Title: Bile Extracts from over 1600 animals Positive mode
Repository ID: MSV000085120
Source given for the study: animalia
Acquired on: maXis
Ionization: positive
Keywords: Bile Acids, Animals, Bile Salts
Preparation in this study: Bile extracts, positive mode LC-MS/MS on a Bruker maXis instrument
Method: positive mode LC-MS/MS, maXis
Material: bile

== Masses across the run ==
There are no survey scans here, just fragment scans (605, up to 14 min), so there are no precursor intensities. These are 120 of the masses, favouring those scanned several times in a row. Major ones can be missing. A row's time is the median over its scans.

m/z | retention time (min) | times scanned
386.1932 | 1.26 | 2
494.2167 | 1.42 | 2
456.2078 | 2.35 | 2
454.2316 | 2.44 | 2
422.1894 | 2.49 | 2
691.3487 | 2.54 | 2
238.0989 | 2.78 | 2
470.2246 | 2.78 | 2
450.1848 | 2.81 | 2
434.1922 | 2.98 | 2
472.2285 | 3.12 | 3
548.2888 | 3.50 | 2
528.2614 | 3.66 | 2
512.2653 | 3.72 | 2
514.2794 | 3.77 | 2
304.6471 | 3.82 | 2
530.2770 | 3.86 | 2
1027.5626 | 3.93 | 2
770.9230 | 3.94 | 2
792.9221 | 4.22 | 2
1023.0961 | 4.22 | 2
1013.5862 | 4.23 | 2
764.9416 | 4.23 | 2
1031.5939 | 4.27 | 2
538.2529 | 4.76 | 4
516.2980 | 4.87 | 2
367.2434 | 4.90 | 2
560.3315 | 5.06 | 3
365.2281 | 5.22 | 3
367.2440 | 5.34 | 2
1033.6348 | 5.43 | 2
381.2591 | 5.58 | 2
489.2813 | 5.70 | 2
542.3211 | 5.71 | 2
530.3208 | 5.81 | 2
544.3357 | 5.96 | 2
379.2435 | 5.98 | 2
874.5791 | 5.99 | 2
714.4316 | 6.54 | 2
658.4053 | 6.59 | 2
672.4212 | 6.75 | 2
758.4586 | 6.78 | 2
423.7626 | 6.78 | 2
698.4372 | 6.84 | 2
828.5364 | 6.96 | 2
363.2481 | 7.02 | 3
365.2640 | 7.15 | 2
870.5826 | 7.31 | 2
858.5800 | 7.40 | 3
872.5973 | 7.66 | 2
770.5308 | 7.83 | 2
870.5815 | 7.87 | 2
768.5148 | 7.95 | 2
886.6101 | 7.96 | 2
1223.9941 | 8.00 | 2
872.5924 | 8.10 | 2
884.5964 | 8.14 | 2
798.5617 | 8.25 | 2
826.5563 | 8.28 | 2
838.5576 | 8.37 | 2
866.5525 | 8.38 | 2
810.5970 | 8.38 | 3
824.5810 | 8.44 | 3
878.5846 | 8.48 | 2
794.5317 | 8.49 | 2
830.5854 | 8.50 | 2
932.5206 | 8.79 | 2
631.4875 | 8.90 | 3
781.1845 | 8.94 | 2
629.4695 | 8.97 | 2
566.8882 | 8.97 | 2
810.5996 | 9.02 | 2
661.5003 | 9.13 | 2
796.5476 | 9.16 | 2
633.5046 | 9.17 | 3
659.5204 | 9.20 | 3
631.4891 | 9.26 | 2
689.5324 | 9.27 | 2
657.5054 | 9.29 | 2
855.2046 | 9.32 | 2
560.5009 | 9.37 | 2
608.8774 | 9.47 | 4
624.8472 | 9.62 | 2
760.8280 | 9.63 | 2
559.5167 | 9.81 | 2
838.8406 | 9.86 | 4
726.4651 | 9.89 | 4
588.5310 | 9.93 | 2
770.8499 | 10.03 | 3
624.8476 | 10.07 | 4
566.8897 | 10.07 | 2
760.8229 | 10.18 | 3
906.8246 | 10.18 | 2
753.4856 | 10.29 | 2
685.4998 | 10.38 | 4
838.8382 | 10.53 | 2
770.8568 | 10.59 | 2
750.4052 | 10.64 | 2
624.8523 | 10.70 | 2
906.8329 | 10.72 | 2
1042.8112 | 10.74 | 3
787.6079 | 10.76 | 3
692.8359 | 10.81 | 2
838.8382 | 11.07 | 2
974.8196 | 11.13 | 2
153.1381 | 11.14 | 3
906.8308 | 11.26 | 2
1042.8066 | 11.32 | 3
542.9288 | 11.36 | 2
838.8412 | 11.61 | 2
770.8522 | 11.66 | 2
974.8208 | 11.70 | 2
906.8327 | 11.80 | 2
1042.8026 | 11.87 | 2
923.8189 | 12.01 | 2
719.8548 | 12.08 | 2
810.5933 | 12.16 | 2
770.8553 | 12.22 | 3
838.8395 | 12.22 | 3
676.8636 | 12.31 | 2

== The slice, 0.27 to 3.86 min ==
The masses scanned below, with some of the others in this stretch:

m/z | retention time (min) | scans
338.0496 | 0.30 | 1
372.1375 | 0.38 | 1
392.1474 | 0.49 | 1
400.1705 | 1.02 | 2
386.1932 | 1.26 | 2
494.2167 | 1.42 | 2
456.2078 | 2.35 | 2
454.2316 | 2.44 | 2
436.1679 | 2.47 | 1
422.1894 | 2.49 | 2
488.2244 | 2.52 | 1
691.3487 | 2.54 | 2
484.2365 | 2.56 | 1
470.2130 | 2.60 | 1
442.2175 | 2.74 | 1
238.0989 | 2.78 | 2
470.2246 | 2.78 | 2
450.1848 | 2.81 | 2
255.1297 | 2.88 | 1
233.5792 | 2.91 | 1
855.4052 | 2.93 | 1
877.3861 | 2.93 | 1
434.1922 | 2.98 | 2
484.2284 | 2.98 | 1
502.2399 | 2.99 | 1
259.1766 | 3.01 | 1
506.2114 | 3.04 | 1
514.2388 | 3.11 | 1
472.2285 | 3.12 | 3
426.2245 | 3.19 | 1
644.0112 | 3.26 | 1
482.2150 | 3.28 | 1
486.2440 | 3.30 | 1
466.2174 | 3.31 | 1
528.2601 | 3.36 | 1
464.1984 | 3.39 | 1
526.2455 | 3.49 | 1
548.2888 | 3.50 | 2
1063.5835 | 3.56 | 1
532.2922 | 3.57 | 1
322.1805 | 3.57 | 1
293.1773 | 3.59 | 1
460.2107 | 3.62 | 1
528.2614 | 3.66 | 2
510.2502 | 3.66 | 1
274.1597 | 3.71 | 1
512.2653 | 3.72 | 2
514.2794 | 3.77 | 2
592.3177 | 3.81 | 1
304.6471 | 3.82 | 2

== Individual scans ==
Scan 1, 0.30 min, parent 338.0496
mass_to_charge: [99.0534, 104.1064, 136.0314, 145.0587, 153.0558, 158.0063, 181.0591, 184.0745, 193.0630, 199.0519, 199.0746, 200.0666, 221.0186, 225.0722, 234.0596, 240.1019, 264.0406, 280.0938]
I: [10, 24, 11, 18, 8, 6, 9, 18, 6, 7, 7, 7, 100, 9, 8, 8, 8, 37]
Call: Small ions: 145.0587 C5H9N2O3+, 104.1064 C5H14NO+. Often a marker: 104.1064 (choline); isomers are possible.

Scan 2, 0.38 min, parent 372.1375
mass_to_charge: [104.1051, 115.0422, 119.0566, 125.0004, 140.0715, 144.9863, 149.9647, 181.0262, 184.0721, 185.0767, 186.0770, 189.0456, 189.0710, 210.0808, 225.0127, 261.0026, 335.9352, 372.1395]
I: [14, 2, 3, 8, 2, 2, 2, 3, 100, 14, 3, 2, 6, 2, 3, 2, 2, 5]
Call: Ion formula probably C13H27NO9P+. Class: Glycerophospholipids.
Assigned peaks:
372.1395 precursor
125.0004 C2H6O4P+
104.1051 C5H14NO+

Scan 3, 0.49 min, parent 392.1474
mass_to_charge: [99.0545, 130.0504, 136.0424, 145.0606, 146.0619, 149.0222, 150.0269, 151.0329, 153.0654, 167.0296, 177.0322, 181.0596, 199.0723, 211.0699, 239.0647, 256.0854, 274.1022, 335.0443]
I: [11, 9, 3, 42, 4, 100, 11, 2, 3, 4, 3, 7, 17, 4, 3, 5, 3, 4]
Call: Formula candidates: C15H26N3O7S+ 0.08.

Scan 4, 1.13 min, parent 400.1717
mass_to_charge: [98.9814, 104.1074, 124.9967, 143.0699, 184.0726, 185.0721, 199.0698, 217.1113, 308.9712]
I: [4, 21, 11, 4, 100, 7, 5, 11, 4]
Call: Ion formula probably C15H31NO9P+.
Assigned peaks:
143.0699 C7H11O3+
104.1074 C5H14NO+

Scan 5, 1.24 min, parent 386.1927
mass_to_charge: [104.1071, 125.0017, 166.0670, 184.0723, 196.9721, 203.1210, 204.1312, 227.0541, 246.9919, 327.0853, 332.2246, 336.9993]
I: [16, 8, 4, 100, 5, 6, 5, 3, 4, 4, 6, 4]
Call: A weak lead: LPC 7:0;O, C15H32NO8P, [M+H]+. This scan alone may not settle the call.
Assigned peaks:
104.1071 C5H14NO+

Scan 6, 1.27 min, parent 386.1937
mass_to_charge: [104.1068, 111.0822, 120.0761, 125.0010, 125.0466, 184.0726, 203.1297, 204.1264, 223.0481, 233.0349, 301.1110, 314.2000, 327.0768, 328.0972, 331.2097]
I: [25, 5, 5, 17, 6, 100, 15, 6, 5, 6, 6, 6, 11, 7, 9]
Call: A weak lead: LPC 7:0;O, C15H32NO8P, [M+H]+.
Assigned peaks:
125.0010 C2H6O4P+
104.1068 C5H14NO+

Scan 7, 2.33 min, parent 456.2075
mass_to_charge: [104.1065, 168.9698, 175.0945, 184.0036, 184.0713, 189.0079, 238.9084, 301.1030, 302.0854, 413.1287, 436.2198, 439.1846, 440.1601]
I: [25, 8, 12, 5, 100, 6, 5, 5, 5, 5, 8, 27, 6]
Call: Mass differences fit NH3 to 439.1846. Small ions: 104.1065 C5H14NO+. Often a marker: 104.1065 (choline); isomers are possible.

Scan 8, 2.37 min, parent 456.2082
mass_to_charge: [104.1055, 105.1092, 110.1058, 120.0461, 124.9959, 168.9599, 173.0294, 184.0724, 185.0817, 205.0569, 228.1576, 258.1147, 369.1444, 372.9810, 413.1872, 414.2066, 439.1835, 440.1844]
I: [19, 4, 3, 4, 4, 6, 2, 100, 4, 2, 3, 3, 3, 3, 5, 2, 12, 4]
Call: Mass differences fit NH3 to 439.1835. Small ions: 104.1055 C5H14NO+. Often a marker: 104.1055 (choline); isomers are possible.

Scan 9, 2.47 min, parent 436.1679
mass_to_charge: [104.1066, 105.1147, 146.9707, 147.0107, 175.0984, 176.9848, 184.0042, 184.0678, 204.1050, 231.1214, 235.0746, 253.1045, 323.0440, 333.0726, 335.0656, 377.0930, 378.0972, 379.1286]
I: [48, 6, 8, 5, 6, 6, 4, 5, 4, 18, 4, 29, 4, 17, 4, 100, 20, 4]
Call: A weak lead: LPC 8:1;O2, C16H32NO9P, [M+Na]+.
Assigned peaks:
377.0930 C13H23NaO9P+ loss of C3H9N
333.0726 C11H19NaO8P+ loss of C5H13NO
104.1066 C5H14NO+

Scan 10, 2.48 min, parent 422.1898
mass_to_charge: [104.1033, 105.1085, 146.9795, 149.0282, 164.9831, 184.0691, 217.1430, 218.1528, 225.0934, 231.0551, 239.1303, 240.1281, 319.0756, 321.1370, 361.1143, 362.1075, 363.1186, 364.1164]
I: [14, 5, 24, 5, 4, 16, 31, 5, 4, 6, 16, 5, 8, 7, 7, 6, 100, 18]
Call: A weak lead: LPC 8:0;O, C16H34NO8P, [M+Na]+. Another ion of the same compound would help confirm this.
Assigned peaks:
364.1164 C12H24NNaO8P+ loss of C4H10
363.1186 C13H25NaO8P+ loss of C3H9N
217.1430 C11H21O4+

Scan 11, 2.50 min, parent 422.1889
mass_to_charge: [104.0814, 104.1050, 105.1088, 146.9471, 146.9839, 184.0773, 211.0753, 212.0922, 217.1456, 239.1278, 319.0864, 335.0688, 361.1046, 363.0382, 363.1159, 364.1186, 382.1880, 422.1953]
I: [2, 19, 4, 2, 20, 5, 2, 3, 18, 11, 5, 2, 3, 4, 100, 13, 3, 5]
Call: A weak lead: LPC 8:0;O, C16H34NO8P, [M+Na]+. Another ion of the same compound would help confirm this.
Assigned peaks:
422.1953 precursor
363.1159 C13H25NaO8P+ loss of C3H9N
239.1278 C13H19O4+
146.9839 C4H4O4P+
104.1050 C5H14NO+

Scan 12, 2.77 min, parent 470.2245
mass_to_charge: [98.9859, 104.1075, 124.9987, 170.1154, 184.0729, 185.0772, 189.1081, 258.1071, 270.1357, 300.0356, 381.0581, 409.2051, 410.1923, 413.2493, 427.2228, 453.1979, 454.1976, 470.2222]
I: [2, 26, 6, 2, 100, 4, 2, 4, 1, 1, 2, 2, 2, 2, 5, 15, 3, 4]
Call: Mass differences fit NH3 to 453.1979. Small ions: 104.1075 C5H14NO+. Often a marker: 104.1075 (choline); isomers are possible.

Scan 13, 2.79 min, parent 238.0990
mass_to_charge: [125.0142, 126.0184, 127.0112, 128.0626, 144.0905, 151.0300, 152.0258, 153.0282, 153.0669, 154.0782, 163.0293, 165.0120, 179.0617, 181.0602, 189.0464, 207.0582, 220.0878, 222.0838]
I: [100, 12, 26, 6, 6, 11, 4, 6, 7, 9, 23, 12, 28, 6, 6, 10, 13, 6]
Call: [M+H]+ of C13H16ClNO, probably Ketamine, CNC1(c2ccccc2Cl)CCCCC1=O.
Assigned peaks:
220.0878 C13H15ClN+ loss of H2O
207.0582 C12H12ClO+ loss of CH5N
189.0464 C12H10Cl+
179.0617 C11H12Cl+ loss of C2H5NO
163.0293 C10H8Cl+ loss of C3H9NO
152.0258 C8H7ClN+ loss of C5H10O
151.0300 C9H8Cl+ loss of C4H9NO
125.0142 C7H6Cl+ chlorobenzyl
Possible structures for C13H16ClNO [M+H]+ (probability):
Ketamine, CNC1(c2ccccc2Cl)CCCCC1=O: 0.84
1-(2-chlorophenyl)-2-methyliminocyclohexan-1-ol, CN=C1CCCCC1(O)c1ccccc1Cl: 0.05
none of these: 0.11

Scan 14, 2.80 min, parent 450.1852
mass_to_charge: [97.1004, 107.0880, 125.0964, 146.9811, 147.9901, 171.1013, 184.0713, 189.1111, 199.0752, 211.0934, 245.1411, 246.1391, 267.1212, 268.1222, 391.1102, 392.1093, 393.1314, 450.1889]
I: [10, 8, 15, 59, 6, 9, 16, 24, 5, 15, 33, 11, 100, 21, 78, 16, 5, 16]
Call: A weak lead: LPC 9:1;O2, C17H34NO9P, [M+Na]+.
Assigned peaks:
450.1889 precursor
392.1093 C13H24NNaO9P+ loss of C4H10
391.1102 C14H25NaO9P+ loss of C3H9N
211.0934 C9H16NaO4+
199.0752 C13H11O2+
189.1111 C9H17O4+
171.1013 C9H15O3+
146.9811 C2H5NaO4P+
125.0964 C8H13O+
97.1004 C7H13+

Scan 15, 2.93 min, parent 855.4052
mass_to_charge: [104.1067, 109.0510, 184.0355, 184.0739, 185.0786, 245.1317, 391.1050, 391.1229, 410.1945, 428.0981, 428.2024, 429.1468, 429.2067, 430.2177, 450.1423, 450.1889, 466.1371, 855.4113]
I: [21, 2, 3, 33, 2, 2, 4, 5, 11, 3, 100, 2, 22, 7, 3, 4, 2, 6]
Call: Ion formula probably C34H69N2O18P2+. Another ion of the same compound would help confirm this.
Assigned peaks:
104.1067 C5H14NO+

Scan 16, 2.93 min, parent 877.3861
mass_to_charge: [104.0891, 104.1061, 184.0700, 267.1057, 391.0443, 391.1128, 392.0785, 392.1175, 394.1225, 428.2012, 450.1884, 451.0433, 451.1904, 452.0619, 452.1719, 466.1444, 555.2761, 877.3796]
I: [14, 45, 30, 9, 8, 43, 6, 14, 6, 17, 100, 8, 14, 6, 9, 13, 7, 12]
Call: Ion formula probably C34H68N2NaO18P2+. Another ion of the same compound would help confirm this.
Assigned peaks:
877.3796 precursor
104.1061 C5H14NO+

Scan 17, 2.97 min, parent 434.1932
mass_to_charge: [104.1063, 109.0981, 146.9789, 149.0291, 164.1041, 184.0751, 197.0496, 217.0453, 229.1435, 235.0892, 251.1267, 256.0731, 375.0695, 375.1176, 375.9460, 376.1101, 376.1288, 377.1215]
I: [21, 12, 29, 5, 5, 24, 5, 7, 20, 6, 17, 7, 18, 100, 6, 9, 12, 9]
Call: C17H34NNaO8P+; most likely C17H34NO8P as [M+Na]+. No structure assigned. This scan alone may not settle the call.
Assigned peaks:
376.1101 C13H24NNaO8P+ loss of C4H10
375.1176 C14H25NaO8P+ loss of C3H9N
256.0731 C9H16NNaO4P+ loss of C8H18O4
229.1435 C12H21O4+
164.1041 C8H15NNaO+
104.1063 C5H14NO+

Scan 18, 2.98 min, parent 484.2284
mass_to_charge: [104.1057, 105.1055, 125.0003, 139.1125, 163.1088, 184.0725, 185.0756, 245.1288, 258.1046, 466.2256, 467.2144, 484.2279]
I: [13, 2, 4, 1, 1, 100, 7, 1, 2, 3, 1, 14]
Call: C20H39NO10P+; most likely C20H38NO10P as [M+H]+. No structure assigned.
Assigned peaks:
484.2279 precursor
104.1057 C5H14NO+
Possible structures for C20H38NO10P [M+H]+ (probability):
CCCCCC(=O)OCC(COP(=O)([O-])OCC[N+](C)(C)C)OC(=O)CCCCC(=O)O (in silico): 0.04
CCCCCCC(=O)OCC(COP(=O)([O-])OCC[N+](C)(C)C)OC(=O)CCCC(=O)O (in silico): 0.04
CCCCCC(=O)OC(COC(=O)CCCCC(=O)O)COP(=O)([O-])OCC[N+](C)(C)C (in silico): 0.03
none of these: 0.89

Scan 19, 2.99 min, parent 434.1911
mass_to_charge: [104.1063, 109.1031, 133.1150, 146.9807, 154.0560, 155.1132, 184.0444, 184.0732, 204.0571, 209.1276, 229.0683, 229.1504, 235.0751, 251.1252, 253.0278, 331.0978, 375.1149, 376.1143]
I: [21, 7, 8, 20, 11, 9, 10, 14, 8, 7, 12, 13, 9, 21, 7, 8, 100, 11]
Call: Ion formula probably C17H34NNaO8P+.
Assigned peaks:
376.1143 C13H24NNaO8P+ loss of C4H10
375.1149 C14H25NaO8P+ loss of C3H9N
146.9807 C2H5NaO4P+
104.1063 C5H14NO+
Possible structures for C17H34NO8P [M+Na]+ (probability):
CCCCCC(=O)OC(COC(=O)CC)COP(=O)([O-])OCC[N+](C)(C)C: 0.15
CCCCCC(=O)OCC(COP(=O)([O-])OCC[N+](C)(C)C)OC(=O)CC: 0.05
none of these: 0.80

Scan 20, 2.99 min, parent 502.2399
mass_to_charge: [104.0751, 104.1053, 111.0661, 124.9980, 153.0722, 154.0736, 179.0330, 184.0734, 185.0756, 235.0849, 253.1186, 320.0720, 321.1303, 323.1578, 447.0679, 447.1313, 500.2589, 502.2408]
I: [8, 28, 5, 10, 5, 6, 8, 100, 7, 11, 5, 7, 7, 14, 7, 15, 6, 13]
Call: Composition C20H41NO11P+; not identified further. Another ion of the same compound would help confirm this.
Assigned peaks:
502.2408 precursor
320.0720 C8H19NO10P+ loss of C12H22O
253.1186 C10H22O5P+
179.0330 C9H7O4+
124.9980 C2H6O4P+
104.1053 C5H14NO+

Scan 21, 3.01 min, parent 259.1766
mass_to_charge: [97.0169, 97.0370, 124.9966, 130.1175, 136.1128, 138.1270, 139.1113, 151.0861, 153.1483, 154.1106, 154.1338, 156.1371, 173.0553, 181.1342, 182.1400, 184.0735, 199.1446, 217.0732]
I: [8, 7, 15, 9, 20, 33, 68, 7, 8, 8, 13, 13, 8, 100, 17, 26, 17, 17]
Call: Small ions: 136.1128 C9H14N+. Formula candidates: C11H23N4O3+ 0.21.

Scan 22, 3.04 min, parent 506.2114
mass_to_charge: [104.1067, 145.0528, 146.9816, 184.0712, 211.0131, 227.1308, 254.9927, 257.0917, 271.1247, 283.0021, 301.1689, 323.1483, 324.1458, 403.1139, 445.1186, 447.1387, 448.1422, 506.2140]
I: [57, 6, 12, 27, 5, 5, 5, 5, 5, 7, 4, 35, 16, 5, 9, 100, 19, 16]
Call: Appears at about the same time as scan 18, and the two masses fit one molecule, C20H38NO10P, as [M+H]+ there and [M+Na]+ here. A weak lead: PC 12:1;O2, C20H38NO10P, [M+Na]+.
Assigned peaks:
506.2140 precursor
447.1387 C17H29NaO10P+ loss of C3H9N
403.1139 C15H25NaO9P+ loss of C5H13NO
146.9816 C2H5NaO4P+
104.1067 C5H14NO+

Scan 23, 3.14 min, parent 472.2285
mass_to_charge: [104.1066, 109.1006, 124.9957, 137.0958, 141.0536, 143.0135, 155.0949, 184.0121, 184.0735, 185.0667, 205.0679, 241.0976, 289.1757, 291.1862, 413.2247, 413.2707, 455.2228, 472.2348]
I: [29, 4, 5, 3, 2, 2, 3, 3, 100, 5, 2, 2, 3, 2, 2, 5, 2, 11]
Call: Small ions: 104.1066 C5H14NO+. Often a marker: 104.1066 (choline); isomers are possible. Formula candidates: C24H35NNaO7+ 0.10.

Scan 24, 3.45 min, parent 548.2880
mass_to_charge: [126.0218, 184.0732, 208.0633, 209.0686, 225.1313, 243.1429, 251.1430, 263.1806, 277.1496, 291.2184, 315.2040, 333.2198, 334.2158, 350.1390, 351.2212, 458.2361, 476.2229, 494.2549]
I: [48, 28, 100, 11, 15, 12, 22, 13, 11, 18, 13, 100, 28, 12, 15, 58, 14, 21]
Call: Ion formula probably C26H46NO9S+. Another ion of the same compound would help confirm this.
Assigned peaks:
494.2549 C26H40NO6S+ loss of 3 H2O
351.2212 C17H35O5S+ loss of C9H11NO4
333.2198 C24H29O+
251.1430 C18H19O+
243.1429 C13H23O2S+
208.0633 C7H14NO4S+
126.0218 C2H8NO3S+

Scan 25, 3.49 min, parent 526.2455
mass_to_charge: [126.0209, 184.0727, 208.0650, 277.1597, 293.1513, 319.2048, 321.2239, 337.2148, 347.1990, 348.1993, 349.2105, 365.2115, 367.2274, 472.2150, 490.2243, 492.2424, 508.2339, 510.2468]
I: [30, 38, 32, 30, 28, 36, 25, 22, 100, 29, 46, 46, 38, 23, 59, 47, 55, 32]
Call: Mass differences fit H2O to 508.2339, 2 H2O to 490.2243, 3 H2O to 472.2150. Formula candidates: C24H41NNaO8S+ 0.25; C22H41NO11P+ 0.13.

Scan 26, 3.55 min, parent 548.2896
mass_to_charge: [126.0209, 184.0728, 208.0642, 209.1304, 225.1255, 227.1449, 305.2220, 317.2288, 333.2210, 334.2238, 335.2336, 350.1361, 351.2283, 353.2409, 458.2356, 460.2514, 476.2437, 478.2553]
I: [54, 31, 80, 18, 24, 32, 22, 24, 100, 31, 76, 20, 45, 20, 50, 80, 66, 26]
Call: Formula candidates: C26H46NO9S+ 0.15. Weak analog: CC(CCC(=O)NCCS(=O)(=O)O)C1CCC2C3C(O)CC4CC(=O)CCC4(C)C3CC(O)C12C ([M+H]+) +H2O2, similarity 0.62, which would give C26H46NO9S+.

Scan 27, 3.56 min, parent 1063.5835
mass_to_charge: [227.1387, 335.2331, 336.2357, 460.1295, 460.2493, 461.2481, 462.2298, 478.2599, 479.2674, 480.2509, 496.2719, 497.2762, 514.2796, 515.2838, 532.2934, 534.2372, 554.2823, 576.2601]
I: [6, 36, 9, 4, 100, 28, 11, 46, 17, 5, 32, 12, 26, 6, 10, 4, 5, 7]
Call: Composition C52H91N2O16S2+; not identified further.
Assigned peaks:
227.1387 C11H19N2O3+

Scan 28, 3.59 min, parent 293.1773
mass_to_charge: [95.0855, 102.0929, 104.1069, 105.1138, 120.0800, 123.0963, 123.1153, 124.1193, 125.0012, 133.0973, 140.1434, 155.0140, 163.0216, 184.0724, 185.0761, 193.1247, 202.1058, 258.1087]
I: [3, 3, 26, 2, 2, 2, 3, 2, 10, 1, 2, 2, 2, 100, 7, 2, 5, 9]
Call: Small ions: 104.1069 C5H14NO+. Often a marker: 104.1069 (choline); isomers are possible. Formula candidates: C18H21N4+ 0.09.

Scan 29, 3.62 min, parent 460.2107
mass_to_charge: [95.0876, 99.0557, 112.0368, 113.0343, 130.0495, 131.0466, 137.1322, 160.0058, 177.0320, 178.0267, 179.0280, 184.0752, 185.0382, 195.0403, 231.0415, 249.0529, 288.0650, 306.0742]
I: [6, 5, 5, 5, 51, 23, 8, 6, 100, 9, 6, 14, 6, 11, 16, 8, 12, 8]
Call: Small ions: 99.0557 C4H7N2O+.

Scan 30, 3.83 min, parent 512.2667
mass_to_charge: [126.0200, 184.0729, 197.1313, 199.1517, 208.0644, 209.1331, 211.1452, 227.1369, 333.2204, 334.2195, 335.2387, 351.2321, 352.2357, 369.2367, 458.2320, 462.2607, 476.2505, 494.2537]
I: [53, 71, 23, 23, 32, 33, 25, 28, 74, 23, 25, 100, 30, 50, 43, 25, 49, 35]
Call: Mass differences fit H2O to 494.2537, 3 H2O to 458.2320. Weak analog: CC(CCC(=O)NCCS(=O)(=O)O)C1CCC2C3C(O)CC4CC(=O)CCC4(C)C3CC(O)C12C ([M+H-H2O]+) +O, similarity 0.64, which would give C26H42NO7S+.

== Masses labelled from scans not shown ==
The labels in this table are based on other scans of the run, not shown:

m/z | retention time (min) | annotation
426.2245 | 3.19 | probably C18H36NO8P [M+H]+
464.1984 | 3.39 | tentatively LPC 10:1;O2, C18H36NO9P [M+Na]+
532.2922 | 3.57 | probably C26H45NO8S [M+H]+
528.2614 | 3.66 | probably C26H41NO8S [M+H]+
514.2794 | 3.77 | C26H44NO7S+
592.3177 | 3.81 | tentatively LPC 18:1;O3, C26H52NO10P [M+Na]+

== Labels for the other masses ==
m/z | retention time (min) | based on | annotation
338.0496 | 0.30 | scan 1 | unknown
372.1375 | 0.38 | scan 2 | tentatively C13H27NO9P+
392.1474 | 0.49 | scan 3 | unknown
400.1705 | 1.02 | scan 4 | tentatively C15H31NO9P+
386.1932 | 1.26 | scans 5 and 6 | tentatively LPC 7:0;O, C15H32NO8P [M+H]+
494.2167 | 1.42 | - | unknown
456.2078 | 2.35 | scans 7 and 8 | unknown
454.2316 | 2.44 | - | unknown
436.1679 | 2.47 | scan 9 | tentatively LPC 8:1;O2, C16H32NO9P [M+Na]+
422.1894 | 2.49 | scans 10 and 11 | tentatively LPC 8:0;O, C16H34NO8P [M+Na]+
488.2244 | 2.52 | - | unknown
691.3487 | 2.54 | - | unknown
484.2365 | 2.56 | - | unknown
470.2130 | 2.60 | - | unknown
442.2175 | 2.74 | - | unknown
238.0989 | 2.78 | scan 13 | likely Ketamine, C13H16ClNO [M+H]+
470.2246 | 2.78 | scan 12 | unknown
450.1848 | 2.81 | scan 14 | tentatively LPC 9:1;O2, C17H34NO9P [M+Na]+
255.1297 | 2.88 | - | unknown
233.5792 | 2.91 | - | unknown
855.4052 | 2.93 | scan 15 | tentatively C34H69N2O18P2+
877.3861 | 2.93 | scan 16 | tentatively C34H68N2NaO18P2+
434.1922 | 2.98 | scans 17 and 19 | probably C17H34NO8P [M+Na]+
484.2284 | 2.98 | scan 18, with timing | probably [M+H]+ of the molecule that gives 506.2114 (tentatively PC 12:1;O2)
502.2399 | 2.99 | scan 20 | probably C20H41NO11P+
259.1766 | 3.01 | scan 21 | unknown
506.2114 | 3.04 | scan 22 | tentatively PC 12:1;O2, C20H38NO10P [M+Na]+
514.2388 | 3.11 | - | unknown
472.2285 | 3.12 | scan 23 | unknown
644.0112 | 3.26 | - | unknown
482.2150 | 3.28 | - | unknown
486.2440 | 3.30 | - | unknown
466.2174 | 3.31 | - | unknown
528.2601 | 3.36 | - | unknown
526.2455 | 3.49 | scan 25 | unknown
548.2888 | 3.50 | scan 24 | tentatively C26H46NO9S+
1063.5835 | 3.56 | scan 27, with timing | probably [2M+H]+ of the molecule that gives 532.2922 (C26H45NO8S)
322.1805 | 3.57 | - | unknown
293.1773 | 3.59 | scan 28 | unknown
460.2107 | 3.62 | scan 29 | unknown
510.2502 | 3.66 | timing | probably [M+H-H2O]+ of the molecule that gives 528.2614 (C26H41NO8S)
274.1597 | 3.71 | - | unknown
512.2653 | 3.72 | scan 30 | unknown
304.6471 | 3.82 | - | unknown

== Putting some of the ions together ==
- At 3.04 min, 2 masses probably come from one molecule, tentatively PC 12:1;O2 (C20H38NO10P): 506.2114 [M+Na]+ and 484.2284 [M+H]+.
- At 3.57 min, 2 masses probably come from one molecule, C26H45NO8S: 532.2922 [M+H]+ and 1063.5835 [2M+H]+.
- At 3.66 min, 2 masses probably come from one molecule, C26H41NO8S: 528.2614 [M+H]+ and 510.2502 [M+H-H2O]+.